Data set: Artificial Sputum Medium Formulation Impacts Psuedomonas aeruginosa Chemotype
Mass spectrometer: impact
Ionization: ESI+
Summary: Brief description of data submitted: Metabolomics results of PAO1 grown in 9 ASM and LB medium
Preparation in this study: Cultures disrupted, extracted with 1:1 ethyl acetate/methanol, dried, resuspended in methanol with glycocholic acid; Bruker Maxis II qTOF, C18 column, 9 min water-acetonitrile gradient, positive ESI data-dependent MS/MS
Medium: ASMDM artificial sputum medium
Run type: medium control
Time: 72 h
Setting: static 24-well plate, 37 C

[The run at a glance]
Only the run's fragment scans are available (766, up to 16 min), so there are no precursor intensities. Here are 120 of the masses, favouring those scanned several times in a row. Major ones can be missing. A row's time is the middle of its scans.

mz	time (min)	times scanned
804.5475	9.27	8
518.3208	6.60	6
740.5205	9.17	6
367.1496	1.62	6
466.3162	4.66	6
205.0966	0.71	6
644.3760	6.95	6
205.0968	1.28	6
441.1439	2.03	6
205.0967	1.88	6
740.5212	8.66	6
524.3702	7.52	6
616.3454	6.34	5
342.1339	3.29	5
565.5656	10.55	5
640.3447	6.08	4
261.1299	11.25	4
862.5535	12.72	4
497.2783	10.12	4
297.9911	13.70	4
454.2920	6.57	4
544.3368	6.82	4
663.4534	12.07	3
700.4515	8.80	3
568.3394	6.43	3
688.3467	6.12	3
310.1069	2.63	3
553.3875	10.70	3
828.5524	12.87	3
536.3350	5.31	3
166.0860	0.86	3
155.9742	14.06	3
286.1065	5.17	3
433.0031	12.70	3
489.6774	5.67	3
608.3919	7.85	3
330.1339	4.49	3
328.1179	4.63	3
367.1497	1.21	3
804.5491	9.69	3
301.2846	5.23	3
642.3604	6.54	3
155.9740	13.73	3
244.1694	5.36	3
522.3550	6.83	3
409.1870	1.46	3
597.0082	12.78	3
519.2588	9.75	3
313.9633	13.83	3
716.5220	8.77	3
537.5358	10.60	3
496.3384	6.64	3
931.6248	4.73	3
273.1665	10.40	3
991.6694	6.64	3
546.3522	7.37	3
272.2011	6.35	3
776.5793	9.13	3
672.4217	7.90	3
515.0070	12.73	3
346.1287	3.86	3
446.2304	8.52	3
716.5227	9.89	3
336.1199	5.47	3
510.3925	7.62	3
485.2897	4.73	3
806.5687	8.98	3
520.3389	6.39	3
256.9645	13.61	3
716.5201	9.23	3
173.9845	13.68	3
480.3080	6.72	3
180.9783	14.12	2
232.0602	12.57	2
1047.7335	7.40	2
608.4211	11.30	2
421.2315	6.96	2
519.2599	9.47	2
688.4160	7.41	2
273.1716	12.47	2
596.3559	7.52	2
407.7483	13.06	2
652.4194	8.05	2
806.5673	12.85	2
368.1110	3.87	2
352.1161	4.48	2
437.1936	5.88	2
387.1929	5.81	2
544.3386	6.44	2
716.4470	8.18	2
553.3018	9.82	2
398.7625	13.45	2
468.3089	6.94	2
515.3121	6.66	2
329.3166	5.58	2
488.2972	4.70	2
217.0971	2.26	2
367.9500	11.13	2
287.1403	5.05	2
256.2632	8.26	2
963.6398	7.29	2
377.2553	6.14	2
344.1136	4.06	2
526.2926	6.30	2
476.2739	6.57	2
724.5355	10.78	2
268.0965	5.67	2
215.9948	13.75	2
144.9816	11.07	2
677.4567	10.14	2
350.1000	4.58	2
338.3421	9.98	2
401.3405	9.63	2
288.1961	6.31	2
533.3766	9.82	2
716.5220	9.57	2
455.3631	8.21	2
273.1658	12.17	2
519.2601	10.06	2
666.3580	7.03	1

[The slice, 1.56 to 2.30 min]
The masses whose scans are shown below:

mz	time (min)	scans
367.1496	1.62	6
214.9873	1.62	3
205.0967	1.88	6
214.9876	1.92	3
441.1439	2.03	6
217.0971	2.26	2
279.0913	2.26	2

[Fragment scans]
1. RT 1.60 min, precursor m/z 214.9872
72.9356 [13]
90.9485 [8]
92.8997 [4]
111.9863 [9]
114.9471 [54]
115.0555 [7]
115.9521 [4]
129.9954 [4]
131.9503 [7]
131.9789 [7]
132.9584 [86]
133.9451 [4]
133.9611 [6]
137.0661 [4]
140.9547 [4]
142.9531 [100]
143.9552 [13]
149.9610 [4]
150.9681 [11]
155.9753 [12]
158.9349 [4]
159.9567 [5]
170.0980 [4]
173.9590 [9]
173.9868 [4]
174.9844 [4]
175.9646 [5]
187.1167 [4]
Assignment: Likely inorganic or metal-containing ion.

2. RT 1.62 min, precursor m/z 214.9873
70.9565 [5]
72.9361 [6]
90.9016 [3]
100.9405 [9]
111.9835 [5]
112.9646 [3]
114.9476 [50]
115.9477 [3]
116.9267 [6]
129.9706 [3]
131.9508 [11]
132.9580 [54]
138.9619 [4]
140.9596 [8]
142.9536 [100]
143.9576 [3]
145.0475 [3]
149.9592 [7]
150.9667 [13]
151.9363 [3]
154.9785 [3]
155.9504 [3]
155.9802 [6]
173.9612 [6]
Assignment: Likely inorganic or metal-containing ion.

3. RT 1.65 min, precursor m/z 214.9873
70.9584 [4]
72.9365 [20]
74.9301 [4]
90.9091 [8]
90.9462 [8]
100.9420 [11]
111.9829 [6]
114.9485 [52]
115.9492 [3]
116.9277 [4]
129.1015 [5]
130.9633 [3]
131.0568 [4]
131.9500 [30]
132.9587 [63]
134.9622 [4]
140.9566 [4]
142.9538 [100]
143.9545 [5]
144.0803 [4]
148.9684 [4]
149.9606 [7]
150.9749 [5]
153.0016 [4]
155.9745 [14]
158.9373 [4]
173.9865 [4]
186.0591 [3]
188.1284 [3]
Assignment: Likely inorganic or metal-containing ion.

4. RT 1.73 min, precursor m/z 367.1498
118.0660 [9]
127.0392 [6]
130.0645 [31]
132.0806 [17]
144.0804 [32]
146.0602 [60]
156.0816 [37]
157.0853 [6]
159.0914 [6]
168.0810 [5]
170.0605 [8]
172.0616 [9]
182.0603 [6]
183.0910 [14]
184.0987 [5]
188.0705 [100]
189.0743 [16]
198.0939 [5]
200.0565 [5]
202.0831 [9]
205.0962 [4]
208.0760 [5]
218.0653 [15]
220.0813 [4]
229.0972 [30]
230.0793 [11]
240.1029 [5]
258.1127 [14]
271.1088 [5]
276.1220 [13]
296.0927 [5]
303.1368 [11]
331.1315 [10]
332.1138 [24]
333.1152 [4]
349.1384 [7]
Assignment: Likely 1-beta-D-Glucopyranosyl-L-tryptophan, NC(Cc1cn(C2OC(CO)C(O)C(O)C2O)c2ccccc12)C(=O)O (C17H22N2O7, [M+H]+). Likely class: Nucleoside and nucleotide analogues.
Possible structures for C17H22N2O7 [M+H]+ (probability): 1-beta-D-Glucopyranosyl-L-tryptophan, NC(Cc1cn(C2OC(CO)C(O)C(O)C2O)c2ccccc12)C(=O)O: 71%; Tryptophan 2-C-mannoside, NC(Cc1c(C2OC(CO)C(O)C(O)C2O)[nH]c2ccccc12)C(=O)O: 9%; something else: 20%

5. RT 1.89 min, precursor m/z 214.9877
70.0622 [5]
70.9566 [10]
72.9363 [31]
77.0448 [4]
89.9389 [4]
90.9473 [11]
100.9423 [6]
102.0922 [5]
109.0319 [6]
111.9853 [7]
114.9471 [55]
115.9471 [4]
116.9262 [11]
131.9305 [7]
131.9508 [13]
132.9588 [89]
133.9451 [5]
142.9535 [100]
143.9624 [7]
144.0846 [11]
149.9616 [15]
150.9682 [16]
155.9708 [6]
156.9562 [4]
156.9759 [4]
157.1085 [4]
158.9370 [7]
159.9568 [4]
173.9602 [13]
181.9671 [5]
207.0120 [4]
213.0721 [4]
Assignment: Likely inorganic or metal-containing ion.

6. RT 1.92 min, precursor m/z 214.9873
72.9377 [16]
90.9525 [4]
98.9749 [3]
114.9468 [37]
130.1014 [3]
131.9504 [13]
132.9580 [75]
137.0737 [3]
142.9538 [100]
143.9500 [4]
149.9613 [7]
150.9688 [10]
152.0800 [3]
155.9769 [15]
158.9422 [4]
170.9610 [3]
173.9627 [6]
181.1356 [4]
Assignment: Likely inorganic or metal-containing ion.

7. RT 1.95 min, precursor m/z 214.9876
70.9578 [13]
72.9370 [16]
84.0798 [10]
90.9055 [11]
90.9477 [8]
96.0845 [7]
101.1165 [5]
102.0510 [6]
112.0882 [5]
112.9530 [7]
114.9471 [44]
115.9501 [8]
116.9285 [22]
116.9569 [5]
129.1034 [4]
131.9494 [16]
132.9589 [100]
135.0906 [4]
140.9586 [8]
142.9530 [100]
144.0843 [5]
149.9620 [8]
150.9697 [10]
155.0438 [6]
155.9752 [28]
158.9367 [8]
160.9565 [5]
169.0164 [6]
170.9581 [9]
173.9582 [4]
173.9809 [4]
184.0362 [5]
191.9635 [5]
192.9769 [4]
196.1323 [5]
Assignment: Likely inorganic or metal-containing ion.

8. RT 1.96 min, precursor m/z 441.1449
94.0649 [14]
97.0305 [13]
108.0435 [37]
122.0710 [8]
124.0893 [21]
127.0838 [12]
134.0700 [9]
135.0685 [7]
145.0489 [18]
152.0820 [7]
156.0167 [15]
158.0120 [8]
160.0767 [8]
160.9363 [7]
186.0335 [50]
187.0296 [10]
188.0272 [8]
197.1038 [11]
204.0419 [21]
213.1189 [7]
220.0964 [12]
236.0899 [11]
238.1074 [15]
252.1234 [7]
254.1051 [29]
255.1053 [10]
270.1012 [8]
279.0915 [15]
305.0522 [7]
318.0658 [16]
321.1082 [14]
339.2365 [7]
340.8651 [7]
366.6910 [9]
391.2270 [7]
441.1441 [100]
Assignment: Neutral losses: C6H10O5 to 279.0915. Tentatively Cc1cc(C)nc(NS(=O)(=O)c2ccc(NC3OC(CO)C(O)C(O)C3O)cc2)n1 (C18H24N4O7S, [M+H]+). Likely class: Benzene and substituted derivatives. A better scan would help confirm this.
Possible structures for C18H24N4O7S [M+H]+ (probability): Cc1cc(C)nc(NS(=O)(=O)c2ccc(NC3OC(CO)C(O)C(O)C3O)cc2)n1: 65%; something else: 35%

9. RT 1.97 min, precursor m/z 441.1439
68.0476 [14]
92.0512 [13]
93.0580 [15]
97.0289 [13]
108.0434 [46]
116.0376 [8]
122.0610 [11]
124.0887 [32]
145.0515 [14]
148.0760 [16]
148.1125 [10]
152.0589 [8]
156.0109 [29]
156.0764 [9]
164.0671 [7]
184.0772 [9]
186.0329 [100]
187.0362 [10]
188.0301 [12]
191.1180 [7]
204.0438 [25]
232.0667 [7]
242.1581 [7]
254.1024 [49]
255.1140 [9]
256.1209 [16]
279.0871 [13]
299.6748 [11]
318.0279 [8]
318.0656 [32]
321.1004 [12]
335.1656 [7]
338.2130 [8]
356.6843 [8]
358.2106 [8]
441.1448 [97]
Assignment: Likely Cc1cc(C)nc(NS(=O)(=O)c2ccc(NC3OC(CO)C(O)C(O)C3O)cc2)n1 (C18H24N4O7S, [M+H]+).
Possible structures for C18H24N4O7S [M+H]+ (probability): Cc1cc(C)nc(NS(=O)(=O)c2ccc(NC3OC(CO)C(O)C(O)C3O)cc2)n1: 70%; something else: 30%

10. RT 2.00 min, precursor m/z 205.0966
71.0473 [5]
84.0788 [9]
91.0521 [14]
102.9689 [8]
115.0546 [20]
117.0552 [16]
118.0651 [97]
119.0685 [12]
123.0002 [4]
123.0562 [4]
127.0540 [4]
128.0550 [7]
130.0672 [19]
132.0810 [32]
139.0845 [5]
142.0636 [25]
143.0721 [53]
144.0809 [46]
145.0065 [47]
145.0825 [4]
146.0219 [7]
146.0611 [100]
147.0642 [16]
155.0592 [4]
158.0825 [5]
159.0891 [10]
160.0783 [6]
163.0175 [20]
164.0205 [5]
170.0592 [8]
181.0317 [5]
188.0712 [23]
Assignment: The ion is C11H13N2O2+. A better scan would help confirm this.

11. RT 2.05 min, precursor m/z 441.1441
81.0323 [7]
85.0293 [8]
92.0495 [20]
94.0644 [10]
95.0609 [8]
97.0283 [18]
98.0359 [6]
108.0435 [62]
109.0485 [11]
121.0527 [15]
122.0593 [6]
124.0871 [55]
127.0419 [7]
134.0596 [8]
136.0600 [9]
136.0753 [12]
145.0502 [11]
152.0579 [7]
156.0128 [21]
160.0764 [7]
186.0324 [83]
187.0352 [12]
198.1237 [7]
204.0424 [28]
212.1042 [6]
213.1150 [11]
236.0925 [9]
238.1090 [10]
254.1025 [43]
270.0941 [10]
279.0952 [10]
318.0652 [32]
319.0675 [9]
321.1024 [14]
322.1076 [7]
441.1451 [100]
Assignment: Likely Cc1cc(C)nc(NS(=O)(=O)c2ccc(NC3OC(CO)C(O)C(O)C3O)cc2)n1 (C18H24N4O7S, [M+H]+). Likely class: Benzene and substituted derivatives.
Possible structures for C18H24N4O7S [M+H]+ (probability): Cc1cc(C)nc(NS(=O)(=O)c2ccc(NC3OC(CO)C(O)C(O)C3O)cc2)n1: 76%; something else: 24%

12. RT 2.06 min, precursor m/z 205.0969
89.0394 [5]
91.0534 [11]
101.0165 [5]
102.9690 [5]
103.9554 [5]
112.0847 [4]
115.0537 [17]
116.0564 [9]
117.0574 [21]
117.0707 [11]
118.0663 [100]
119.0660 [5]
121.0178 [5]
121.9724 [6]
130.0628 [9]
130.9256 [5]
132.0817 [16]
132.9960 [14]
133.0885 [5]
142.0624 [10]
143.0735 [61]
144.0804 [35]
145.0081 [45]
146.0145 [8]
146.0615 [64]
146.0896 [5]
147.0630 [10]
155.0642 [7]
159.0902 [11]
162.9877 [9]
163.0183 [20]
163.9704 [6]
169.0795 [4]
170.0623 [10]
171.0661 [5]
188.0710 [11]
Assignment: Neutral losses: NH3 to 188.0710, CH2O2 to 159.0902. The ion is C11H13N2O2+. A better scan would help confirm this.

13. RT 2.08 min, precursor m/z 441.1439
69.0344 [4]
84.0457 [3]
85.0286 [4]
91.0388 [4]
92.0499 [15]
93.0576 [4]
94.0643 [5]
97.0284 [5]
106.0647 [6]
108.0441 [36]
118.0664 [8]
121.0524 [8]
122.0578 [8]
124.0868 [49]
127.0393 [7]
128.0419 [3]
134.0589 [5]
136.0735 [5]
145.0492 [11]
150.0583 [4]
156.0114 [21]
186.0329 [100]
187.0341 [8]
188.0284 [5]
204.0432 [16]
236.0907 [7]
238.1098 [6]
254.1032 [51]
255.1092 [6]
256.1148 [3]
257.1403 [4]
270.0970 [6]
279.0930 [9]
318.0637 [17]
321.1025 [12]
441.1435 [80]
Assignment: Likely Cc1cc(C)nc(NS(=O)(=O)c2ccc(NC3OC(CO)C(O)C(O)C3O)cc2)n1 (C18H24N4O7S, [M+H]+). Likely class: Benzene and substituted derivatives.
Possible structures for C18H24N4O7S [M+H]+ (probability): Cc1cc(C)nc(NS(=O)(=O)c2ccc(NC3OC(CO)C(O)C(O)C3O)cc2)n1: 77%; something else: 23%

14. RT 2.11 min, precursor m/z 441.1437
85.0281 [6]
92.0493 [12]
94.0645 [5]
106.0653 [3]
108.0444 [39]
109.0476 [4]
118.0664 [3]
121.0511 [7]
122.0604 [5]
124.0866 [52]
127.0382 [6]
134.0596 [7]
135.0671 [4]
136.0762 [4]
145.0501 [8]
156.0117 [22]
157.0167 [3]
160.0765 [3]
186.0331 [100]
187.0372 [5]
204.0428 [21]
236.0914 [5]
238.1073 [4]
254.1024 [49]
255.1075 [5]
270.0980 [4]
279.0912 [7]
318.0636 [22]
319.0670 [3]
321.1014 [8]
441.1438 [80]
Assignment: Likely Cc1cc(C)nc(NS(=O)(=O)c2ccc(NC3OC(CO)C(O)C(O)C3O)cc2)n1 (C18H24N4O7S, [M+H]+). Likely class: Benzene and substituted derivatives.
Possible structures for C18H24N4O7S [M+H]+ (probability): Cc1cc(C)nc(NS(=O)(=O)c2ccc(NC3OC(CO)C(O)C(O)C3O)cc2)n1: 77%; something else: 23%

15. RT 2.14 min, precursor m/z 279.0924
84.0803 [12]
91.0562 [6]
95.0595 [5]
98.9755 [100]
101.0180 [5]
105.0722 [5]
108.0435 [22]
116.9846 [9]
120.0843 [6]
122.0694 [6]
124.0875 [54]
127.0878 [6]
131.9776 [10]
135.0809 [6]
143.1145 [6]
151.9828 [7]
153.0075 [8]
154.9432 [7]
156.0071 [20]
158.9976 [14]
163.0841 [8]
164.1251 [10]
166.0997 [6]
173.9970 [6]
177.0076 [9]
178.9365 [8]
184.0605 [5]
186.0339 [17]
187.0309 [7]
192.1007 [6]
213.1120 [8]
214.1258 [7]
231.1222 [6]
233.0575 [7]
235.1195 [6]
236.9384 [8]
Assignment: Ion formula probably C8H15N4O7+. May be an in-source fragment. Much of the strong signal is not assigned to this ion.

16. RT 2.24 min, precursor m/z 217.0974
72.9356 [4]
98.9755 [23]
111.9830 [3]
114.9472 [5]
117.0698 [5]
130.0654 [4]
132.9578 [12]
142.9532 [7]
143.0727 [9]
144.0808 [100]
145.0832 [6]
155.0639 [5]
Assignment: C12H13N2O2+; most likely C12H12N2O2 as [M+H]+. No structure assigned. Likely class: Indoles and derivatives.
Possible structures for C12H12N2O2 [M+H]+ (probability): N-[2-(1H-indol-3-yl)ethyl]-2-oxoacetamide, O=CC(=O)NCCc1c[nH]c2ccccc12: 27%; O=CN(C=O)CCc1c[nH]c2ccccc12 (in silico): 7%; something else: 66%

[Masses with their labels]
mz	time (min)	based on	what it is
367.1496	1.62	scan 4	likely 1-beta-D-Glucopyranosyl-L-tryptophan, C17H22N2O7 [M+H]+
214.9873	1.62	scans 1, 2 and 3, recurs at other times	probably an inorganic or metal-containing ion (perhaps background, or a peak's tail)
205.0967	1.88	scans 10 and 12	probably C11H13N2O2+
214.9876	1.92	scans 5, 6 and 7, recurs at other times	probably an inorganic or metal-containing ion (perhaps background, or a peak's tail)
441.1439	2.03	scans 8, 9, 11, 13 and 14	likely Cc1cc(C)nc(NS(=O)(=O)c2ccc(NC3OC(CO)C(O)C(O)C3O)cc2)n1, C18H24N4O7S [M+H]+
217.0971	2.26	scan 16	probably C12H12N2O2 [M+H]+
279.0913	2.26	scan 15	tentatively C8H15N4O7+ (the spectrum may be mixed)